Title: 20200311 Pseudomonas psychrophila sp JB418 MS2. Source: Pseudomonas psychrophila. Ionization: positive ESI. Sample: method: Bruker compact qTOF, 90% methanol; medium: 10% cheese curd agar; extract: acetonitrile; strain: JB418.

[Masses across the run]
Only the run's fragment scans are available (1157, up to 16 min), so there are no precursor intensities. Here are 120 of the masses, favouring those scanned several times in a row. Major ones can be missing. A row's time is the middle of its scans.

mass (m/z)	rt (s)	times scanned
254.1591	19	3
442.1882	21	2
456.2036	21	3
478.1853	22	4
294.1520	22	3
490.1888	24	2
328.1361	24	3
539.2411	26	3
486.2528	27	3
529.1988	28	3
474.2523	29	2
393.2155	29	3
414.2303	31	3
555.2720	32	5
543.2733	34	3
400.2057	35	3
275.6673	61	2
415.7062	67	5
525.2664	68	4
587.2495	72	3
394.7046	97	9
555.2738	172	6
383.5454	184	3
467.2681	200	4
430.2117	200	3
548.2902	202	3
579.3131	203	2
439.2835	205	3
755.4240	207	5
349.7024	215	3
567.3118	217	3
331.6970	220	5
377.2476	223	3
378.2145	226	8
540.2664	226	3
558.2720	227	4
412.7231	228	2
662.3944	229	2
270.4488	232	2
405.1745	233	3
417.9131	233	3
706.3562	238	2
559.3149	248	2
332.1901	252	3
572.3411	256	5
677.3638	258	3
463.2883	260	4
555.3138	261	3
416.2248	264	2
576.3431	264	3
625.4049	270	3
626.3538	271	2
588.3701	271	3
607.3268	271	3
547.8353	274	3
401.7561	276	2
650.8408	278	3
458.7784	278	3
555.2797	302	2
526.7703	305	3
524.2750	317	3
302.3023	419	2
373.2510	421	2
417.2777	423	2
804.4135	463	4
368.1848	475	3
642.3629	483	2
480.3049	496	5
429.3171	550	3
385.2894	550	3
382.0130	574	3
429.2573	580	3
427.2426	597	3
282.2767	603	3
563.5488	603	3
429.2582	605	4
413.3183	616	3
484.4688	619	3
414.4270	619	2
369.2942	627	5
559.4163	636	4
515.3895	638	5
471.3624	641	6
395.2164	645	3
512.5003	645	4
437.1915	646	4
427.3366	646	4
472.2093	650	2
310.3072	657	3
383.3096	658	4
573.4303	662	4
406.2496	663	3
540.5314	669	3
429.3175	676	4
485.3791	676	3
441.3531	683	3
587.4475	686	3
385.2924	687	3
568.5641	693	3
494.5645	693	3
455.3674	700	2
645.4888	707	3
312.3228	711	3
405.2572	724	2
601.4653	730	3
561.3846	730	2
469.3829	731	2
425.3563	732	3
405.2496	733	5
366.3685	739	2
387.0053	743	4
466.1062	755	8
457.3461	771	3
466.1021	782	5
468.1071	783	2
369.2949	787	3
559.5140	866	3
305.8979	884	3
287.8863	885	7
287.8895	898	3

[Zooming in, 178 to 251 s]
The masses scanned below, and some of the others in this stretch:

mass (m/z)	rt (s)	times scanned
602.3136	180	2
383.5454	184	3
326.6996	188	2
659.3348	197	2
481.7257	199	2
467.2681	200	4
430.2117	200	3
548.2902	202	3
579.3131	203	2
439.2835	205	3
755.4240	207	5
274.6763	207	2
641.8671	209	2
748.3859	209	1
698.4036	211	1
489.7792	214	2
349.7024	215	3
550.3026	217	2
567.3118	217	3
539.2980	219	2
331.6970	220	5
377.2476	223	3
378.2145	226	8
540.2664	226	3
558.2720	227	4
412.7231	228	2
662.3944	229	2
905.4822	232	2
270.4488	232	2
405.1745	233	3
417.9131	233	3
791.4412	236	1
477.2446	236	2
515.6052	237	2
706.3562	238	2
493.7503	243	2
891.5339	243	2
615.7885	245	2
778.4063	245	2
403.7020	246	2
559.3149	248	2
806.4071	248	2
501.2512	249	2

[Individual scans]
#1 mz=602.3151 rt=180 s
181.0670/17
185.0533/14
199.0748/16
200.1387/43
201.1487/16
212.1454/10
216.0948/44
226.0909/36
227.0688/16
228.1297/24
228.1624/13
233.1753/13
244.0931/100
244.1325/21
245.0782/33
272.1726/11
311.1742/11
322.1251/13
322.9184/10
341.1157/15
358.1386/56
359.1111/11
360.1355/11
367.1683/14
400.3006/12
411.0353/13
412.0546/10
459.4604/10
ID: Tentatively CC(C)CC(NC(=O)C(CC(C)C)NC(=O)C(CC(N)=O)NC(=O)C(CCC(=O)O)NC(=O)C(N)CC(N)=O)C(=O)O or a related isomer (C25H43N7O10, [M+H]+). This scan alone may not settle the call.
Possible structures for C25H43N7O10 [M+H]+ (probability): CC(C)CC(NC(=O)C(CC(C)C)NC(=O)C(CC(N)=O)NC(=O)C(CCC(=O)O)NC(=O)C(N)CC(N)=O)C(=O)O (0.16) | something else (0.84)
Fragment ions: 199.0748: C13H11O2+ | 200.1387: C9H18N3O2+ | 201.1487: C11H21O3+ | 228.1297: C5H18N5O5+ | 228.1624: C15H20N2+• | 244.1325: C15H18NO2+ | 272.1726: C11H22N5O3+ | 311.1742: C19H23N2O2+ | 358.1386: C15H22N2O8+• | 360.1355: C9H22N5O10+ | 400.3006: C18H38N7O3+

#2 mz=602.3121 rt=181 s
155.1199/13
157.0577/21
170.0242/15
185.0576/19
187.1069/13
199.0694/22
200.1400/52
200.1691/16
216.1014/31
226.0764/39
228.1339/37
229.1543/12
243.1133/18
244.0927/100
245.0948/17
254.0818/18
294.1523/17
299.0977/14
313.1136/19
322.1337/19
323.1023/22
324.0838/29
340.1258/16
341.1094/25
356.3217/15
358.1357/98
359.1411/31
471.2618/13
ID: Tentatively CC(C)CC(NC(=O)C(CC(C)C)NC(=O)C(CC(N)=O)NC(=O)C(CCC(=O)O)NC(=O)C(N)CC(N)=O)C(=O)O or a related isomer (C25H43N7O10, [M+H]+).
Possible structures for C25H43N7O10 [M+H]+ (probability): CC(C)CC(NC(=O)C(CC(C)C)NC(=O)C(CC(N)=O)NC(=O)C(CCC(=O)O)NC(=O)C(N)CC(N)=O)C(=O)O (0.17) | CCC(C)C(NC(=O)C(CC(N)=O)NC(=O)C(CCC(=O)O)NC(=O)C(N)CC(N)=O)C(=O)NC(CC(C)C)C(=O)O (in silico) (0.03) | something else (0.80)
Fragment ions: 185.0576: C8H5N6+ | 187.1069: C8H15N2O3+ | 200.1400: C9H18N3O2+ | 216.1014: C13H14NO2+ | 226.0764: C18H10+• | 228.1339: C10H18N3O3+ | 229.1543: C11H21N2O3+ | 243.1133: C14H15N2O2+ | 254.0818: C15H12NO3+ | 294.1523: C8H20N7O5+ | 341.1094: C13H17N4O7+ | 358.1357: C13H20N5O7+

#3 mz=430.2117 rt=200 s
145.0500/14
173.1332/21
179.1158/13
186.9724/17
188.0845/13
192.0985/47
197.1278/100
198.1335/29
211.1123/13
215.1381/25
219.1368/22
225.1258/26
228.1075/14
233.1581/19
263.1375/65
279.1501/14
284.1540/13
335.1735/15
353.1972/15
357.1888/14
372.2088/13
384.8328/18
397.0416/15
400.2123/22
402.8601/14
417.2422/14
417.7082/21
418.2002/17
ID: Losses from the precursor: C6H10O4 to 284.1540. Fragments with one fitting formula: 173.1332 C13H17+. No confident formula. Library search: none.

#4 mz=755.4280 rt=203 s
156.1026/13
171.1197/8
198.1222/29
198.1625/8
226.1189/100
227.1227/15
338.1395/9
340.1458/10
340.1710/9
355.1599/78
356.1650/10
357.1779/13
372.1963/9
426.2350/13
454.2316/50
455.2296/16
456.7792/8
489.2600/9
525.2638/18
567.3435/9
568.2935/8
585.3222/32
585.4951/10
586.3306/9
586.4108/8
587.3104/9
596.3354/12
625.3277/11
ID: Ion C34H59N8O11+, likely [M+H]+ of C34H58N8O11; structure open. This scan alone may not settle the call.
Fragment ions: 156.1026: C8H14NO2+ | 226.1189: C10H16N3O3+ | 454.2316: C20H32N5O7+ | 586.3306: C28H48N3O10+ | 625.3277: C27H45N8O9+

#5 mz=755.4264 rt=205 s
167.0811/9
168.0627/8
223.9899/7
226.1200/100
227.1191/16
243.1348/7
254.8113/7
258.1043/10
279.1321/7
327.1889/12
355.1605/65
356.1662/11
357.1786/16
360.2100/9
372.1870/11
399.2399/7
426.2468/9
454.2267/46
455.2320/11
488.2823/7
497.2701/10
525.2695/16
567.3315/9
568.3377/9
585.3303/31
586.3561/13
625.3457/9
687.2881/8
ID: Ion C34H59N8O11+, likely [M+H]+ of C34H58N8O11; structure open. This scan alone may not settle the call.
Fragment ions: 167.0811: C8H11N2O2+ | 227.1191: C14H15N2O+ | 258.1043: C5H16N5O7+ | 360.2100: C11H30N5O8+ | 567.3315: C23H47N6O10+

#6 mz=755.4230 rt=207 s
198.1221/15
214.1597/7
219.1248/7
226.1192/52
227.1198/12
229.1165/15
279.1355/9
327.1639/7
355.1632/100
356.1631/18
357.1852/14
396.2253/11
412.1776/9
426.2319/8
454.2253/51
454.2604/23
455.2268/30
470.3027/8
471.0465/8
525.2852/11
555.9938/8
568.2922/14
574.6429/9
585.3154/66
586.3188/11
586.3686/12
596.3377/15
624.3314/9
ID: Ion C34H59N8O11+, likely [M+H]+ of C34H58N8O11; structure open.
Fragment ions: 198.1221: C7H14N6O+• | 214.1597: C15H20N+ | 219.1248: C11H15N4O+ | 226.1192: C10H16N3O3+ | 596.3377: C27H46N7O8+ | 624.3314: C28H46N7O9+

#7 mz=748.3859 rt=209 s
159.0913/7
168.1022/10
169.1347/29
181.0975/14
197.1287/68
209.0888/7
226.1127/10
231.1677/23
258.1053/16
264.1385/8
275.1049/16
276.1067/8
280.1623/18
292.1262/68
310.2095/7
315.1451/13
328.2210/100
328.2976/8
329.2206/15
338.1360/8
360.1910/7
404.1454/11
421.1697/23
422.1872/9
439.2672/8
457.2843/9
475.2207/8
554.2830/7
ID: Ion formula probably C35H54N7O11+.
Possible structures for C35H53N7O11 [M+H]+ (probability): CC(C)CC(NC(=O)C(NC(=O)C1CCCN1C(=O)C(CCC(=O)O)NC(=O)C(CCC(N)=O)NC(=O)C(N)Cc1ccc(O)cc1)C(C)C)C(=O)O (0.08) | CC(C)CC(NC(=O)C(NC(=O)C1CCCN1C(=O)C(CCC(=O)O)NC(=O)C(Cc1ccc(O)cc1)NC(=O)C(N)CCC(N)=O)C(C)C)C(=O)O (in silico) (0.03) | something else (0.89)
Fragment ions: 159.0913: C10H11N2+ | 168.1022: C9H14NO2+ | 181.0975: C9H13N2O2+ | 197.1287: C10H17N2O2+ | 209.0888: C5H13N4O5+ | 258.1053: C5H16N5O7+ | 264.1385: C18H18NO+ | 280.1623: C9H22N5O5+ | 422.1872: C15H28N5O9+ | 475.2207: C23H31N4O7+

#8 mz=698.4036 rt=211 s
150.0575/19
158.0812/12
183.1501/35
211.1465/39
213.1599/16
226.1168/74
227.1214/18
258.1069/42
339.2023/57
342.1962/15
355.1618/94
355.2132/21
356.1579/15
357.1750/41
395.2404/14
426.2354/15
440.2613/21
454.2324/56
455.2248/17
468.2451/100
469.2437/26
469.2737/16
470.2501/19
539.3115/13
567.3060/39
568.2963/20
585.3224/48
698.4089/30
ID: Ion C32H56N7O10+, likely [M+H]+ of C32H55N7O10; structure open.
Fragment ions: 158.0812: C7H12NO3+ | 183.1501: C10H19N2O+ | 211.1465: C16H19+ | 213.1599: C11H21N2O2+ | 454.2324: C20H32N5O7+ | 468.2451: C21H34N5O7+ | 469.2437: C24H37O9+ | 470.2501: C22H36N3O8+ | 568.2963: C26H42N5O9+ | 585.3224: C26H45N6O9+ | 698.4089: C32H56N7O10+ (precursor)

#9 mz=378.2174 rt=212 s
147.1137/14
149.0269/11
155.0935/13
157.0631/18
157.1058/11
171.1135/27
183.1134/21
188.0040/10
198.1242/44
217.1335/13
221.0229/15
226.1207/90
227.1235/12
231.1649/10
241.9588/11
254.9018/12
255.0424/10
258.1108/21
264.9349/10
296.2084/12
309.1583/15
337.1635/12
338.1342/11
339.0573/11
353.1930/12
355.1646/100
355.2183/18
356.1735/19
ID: Ion formula probably C23H28N3O2+. Much of the strong signal is not assigned to this ion.

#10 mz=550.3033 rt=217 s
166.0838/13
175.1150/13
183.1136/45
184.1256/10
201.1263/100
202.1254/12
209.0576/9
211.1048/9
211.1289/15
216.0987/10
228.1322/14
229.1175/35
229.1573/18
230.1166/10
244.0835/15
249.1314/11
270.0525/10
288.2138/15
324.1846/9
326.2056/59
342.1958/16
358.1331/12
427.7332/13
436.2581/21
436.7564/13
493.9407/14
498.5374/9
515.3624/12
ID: No confident formula. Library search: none.

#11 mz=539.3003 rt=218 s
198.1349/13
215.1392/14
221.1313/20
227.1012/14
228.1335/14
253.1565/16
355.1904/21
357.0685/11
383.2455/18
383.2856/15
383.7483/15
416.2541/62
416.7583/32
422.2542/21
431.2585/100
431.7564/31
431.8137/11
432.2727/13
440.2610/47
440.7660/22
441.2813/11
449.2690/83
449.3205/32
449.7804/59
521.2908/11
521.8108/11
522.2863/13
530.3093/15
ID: Ion formula probably C32H43O7+. Much of the strong signal is not assigned to this ion.

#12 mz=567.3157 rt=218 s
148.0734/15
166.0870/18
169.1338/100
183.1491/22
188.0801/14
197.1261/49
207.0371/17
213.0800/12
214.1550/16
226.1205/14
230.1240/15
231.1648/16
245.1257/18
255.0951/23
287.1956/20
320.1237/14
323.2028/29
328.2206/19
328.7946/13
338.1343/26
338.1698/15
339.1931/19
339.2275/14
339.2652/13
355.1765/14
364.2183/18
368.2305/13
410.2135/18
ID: Ranked ion formulas (unconfirmed): C29H44N4NaO6+ 0.08. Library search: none.

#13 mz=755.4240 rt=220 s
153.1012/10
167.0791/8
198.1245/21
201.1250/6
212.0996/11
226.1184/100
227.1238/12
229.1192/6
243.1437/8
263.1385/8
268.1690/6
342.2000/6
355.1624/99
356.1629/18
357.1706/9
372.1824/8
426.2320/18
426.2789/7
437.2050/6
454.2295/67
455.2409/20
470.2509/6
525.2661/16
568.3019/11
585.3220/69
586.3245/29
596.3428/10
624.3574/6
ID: Ion C34H59N8O11+, likely [M+H]+ of C34H58N8O11; structure open.
Fragment ions: 198.1245: C9H16N3O2+ | 226.1184: C10H16N3O3+ | 263.1385: C14H19N2O3+ | 268.1690: C18H22NO+ | 426.2789: C18H40N3O8+ | 437.2050: C20H29N4O7+ | 568.3019: C31H42N3O7+

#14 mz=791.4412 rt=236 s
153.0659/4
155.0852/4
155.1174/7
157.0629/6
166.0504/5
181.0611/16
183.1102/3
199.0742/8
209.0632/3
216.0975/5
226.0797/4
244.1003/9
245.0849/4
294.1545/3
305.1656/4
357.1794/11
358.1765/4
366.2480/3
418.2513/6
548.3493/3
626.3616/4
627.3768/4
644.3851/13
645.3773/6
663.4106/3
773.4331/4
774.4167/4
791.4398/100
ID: Losses from the precursor: NH3 to 774.4167, H2O to 773.4331. Fragments with one fitting formula: 155.0852 C12H11+. No confident formula. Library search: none.

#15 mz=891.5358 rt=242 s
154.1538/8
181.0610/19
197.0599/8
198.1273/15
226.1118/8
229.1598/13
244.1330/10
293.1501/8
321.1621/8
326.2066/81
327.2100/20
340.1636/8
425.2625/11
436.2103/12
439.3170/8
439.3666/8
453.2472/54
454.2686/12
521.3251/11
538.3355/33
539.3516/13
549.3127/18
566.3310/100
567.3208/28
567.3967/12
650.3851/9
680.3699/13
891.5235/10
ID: Tentatively CCC(C)C(NC(=O)C(CC(N)=O)NC(=O)C(CCC(N)=O)NC(=O)C1CCCN1C(=O)C(N)CC(C)C)C(=O)N1CCCC1C(=O)N1CCCC1C(=O)NC(CC(C)C)C(=O)O or a related isomer (C42H70N10O11, [M+H]+). This scan alone may not settle the call.
Possible structures for C42H70N10O11 [M+H]+ (probability): CCC(C)C(NC(=O)C(CC(N)=O)NC(=O)C(CCC(N)=O)NC(=O)C1CCCN1C(=O)C(N)CC(C)C)C(=O)N1CCCC1C(=O)N1CCCC1C(=O)NC(CC(C)C)C(=O)O (0.10) | something else (0.90)
Fragment ions: 181.0610: C8H9N2O3+ | 197.0599: C13H9O2+ | 198.1273: C14H16N+ | 229.1598: C16H21O+ | 244.1330: C15H18NO2+ | 680.3699: C30H50N9O9+ | 891.5235: C42H71N10O11+ (precursor)

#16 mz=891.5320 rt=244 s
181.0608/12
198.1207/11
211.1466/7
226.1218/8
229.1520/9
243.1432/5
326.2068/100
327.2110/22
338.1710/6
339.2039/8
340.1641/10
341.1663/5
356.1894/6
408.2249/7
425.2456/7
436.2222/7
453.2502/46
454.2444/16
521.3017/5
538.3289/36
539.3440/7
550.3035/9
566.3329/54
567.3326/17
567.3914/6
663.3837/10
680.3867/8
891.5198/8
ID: Tentatively CCC(C)C(NC(=O)C(CC(N)=O)NC(=O)C(CCC(N)=O)NC(=O)C1CCCN1C(=O)C(N)CC(C)C)C(=O)N1CCCC1C(=O)N1CCCC1C(=O)NC(CC(C)C)C(=O)O or a related isomer (C42H70N10O11, [M+H]+).
Possible structures for C42H70N10O11 [M+H]+ (probability): CCC(C)C(NC(=O)C(CC(N)=O)NC(=O)C(CCC(N)=O)NC(=O)C1CCCN1C(=O)C(N)CC(C)C)C(=O)N1CCCC1C(=O)N1CCCC1C(=O)NC(CC(C)C)C(=O)O (0.13) | something else (0.87)
Fragment ions: 181.0608: C8H9N2O3+ | 211.1466: C16H19+ | 226.1218: C15H16NO+ | 891.5198: C42H71N10O11+ (precursor)

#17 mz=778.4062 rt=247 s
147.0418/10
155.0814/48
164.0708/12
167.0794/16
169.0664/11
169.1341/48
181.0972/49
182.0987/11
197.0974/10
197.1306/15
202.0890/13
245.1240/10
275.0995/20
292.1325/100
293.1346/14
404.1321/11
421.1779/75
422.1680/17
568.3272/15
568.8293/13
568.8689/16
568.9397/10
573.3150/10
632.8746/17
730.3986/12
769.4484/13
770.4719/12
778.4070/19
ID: Losses from the precursor: CH4S to 730.3986. Fragments with one fitting formula: 169.1341 C9H17N2O+. No confident formula. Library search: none.

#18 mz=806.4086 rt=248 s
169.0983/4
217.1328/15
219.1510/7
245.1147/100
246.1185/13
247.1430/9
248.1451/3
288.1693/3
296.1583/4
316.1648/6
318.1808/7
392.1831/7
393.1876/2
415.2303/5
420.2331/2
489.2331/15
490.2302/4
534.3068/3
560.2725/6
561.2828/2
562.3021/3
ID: Tentatively CC(NC(=O)C(NC(=O)C(N)Cc1ccccc1)C(C)C)C(=O)N1CCCC1C(=O)NC(Cc1ccccc1)C(=O)N1CCCC1C(=O)NC(CCC(=O)O)C(=O)O or a related isomer (C41H55N7O10, [M+H]+). Class: Carboxylic acids and derivatives.
Fragment ions: 217.1328: C13H17N2O+ | 247.1430: C14H19N2O2+ | 316.1648: C17H22N3O3+ | 318.1808: C17H24N3O3+

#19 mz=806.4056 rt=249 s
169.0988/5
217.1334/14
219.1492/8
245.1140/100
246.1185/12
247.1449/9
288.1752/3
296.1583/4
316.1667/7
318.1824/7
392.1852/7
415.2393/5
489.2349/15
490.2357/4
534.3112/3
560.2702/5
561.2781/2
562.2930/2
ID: Tentatively CC(NC(=O)C(NC(=O)C(N)Cc1ccccc1)C(C)C)C(=O)N1CCCC1C(=O)NC(Cc1ccccc1)C(=O)N1CCCC1C(=O)NC(CCC(=O)O)C(=O)O or a related isomer (C41H55N7O10, [M+H]+).
Fragment ions: 217.1334: C13H17N2O+ | 219.1492: C13H19N2O+ | 247.1449: C14H19N2O2+

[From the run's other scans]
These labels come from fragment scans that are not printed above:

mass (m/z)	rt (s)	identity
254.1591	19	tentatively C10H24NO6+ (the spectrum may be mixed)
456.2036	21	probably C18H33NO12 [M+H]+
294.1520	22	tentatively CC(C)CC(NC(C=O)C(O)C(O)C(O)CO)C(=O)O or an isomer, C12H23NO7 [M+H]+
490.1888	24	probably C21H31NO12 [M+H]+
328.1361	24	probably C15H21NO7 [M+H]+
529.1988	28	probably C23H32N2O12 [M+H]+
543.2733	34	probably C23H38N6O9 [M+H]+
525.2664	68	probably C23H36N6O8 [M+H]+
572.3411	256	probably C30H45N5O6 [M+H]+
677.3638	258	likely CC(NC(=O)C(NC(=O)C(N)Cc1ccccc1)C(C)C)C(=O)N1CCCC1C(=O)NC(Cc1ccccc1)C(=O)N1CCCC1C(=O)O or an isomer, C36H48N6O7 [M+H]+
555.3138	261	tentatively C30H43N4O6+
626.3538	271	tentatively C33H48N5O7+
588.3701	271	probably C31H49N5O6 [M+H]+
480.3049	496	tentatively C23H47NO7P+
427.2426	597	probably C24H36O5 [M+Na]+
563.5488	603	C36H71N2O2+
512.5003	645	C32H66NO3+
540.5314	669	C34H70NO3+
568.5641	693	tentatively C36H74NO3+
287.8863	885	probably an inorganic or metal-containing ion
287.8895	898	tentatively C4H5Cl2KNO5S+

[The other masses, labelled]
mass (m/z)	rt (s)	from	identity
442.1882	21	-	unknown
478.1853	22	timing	probably [M+Na]+ of the molecule that gives 456.2036 (C18H33NO12)
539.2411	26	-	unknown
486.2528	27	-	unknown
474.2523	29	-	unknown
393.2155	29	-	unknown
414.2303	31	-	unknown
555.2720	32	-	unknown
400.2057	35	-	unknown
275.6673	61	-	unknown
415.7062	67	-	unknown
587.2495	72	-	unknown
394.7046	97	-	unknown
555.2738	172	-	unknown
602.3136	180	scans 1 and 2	tentatively CC(C)CC(NC(=O)C(CC(C)C)NC(=O)C(CC(N)=O)NC(=O)C(CCC(=O)O)NC(=O)C(N)CC(N)=O)C(=O)O or an isomer, C25H43N7O10 [M+H]+
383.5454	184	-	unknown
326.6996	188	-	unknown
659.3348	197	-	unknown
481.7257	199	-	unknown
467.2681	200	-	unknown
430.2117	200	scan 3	unknown
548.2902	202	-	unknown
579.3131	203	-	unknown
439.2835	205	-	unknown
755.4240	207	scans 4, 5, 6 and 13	probably C34H58N8O11 [M+H]+
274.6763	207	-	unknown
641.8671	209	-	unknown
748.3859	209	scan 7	tentatively C35H54N7O11+
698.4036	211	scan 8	probably C32H55N7O10 [M+H]+
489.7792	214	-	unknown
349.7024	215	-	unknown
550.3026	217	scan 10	unknown
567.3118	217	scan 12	unknown
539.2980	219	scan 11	tentatively C32H43O7+ (the spectrum may be mixed)
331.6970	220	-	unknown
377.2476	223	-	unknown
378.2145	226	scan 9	tentatively C23H28N3O2+ (the spectrum may be mixed)
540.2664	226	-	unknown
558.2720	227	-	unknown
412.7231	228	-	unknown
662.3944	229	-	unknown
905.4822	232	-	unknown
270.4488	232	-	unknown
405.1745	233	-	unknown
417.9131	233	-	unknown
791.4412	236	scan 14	unknown
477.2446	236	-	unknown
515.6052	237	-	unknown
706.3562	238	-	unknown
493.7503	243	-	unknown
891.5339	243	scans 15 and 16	tentatively CCC(C)C(NC(=O)C(CC(N)=O)NC(=O)C(CCC(N)=O)NC(=O)C1CCCN1C(=O)C(N)CC(C)C)C(=O)N1CCCC1C(=O)N1CCCC1C(=O)NC(CC(C)C)C(=O)O or an isomer, C42H70N10O11 [M+H]+
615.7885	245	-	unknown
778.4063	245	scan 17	unknown
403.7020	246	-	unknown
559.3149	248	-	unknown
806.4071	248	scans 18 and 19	tentatively CC(NC(=O)C(NC(=O)C(N)Cc1ccccc1)C(C)C)C(=O)N1CCCC1C(=O)NC(Cc1ccccc1)C(=O)N1CCCC1C(=O)NC(CCC(=O)O)C(=O)O or an isomer, C41H55N7O10 [M+H]+
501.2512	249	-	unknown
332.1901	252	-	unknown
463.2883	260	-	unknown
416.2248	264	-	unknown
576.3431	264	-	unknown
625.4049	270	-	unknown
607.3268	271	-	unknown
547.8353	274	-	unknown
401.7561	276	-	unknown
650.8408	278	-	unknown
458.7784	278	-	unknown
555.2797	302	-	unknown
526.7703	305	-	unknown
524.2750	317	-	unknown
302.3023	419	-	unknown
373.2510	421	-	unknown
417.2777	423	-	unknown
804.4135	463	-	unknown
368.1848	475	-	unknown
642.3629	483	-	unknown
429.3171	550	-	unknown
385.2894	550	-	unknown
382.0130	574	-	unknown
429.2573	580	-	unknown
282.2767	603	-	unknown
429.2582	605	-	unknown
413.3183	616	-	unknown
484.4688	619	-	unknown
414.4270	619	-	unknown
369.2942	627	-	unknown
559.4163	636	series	probably a PEG-type polymer or detergent, in a series with steps of C2H4O
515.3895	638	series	probably a PEG-type polymer or detergent, in a series with steps of C2H4O
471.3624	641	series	probably a PEG-type polymer or detergent, in a series with steps of C2H4O
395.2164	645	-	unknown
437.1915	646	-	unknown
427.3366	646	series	probably a PEG-type polymer or detergent, in a series with steps of C2H4O
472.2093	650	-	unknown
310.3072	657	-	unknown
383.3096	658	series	probably a PEG-type polymer or detergent, in a series with steps of C2H4O
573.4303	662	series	probably a PEG-type polymer or detergent, in a series with steps of C2H4O
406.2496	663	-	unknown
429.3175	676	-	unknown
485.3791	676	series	probably a PEG-type polymer or detergent, in a series with steps of C2H4O
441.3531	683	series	probably a PEG-type polymer or detergent, in a series with steps of C2H4O
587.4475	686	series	probably a PEG-type polymer or detergent, in a series with steps of C2H4O
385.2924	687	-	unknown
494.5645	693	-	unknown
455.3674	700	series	probably a PEG-type polymer or detergent, in a series with steps of C2H4O
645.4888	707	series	probably a PEG-type polymer or detergent, in a series with steps of C2H4O
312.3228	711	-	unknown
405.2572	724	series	probably a PEG-type polymer or detergent, in a series with steps of C2H4O
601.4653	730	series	probably a PEG-type polymer or detergent, in a series with steps of C2H4O
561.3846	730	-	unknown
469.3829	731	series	probably a PEG-type polymer or detergent, in a series with steps of C2H4O
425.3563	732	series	probably a PEG-type polymer or detergent, in a series with steps of C2H4O
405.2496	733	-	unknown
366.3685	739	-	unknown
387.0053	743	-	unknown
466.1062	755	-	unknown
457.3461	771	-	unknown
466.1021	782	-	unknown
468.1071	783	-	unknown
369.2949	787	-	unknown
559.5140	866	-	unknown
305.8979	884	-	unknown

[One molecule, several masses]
- At 21 s, 2 masses probably come from one molecule, C18H33NO12: 456.2036 [M+H]+ and 478.1853 [M+Na]+.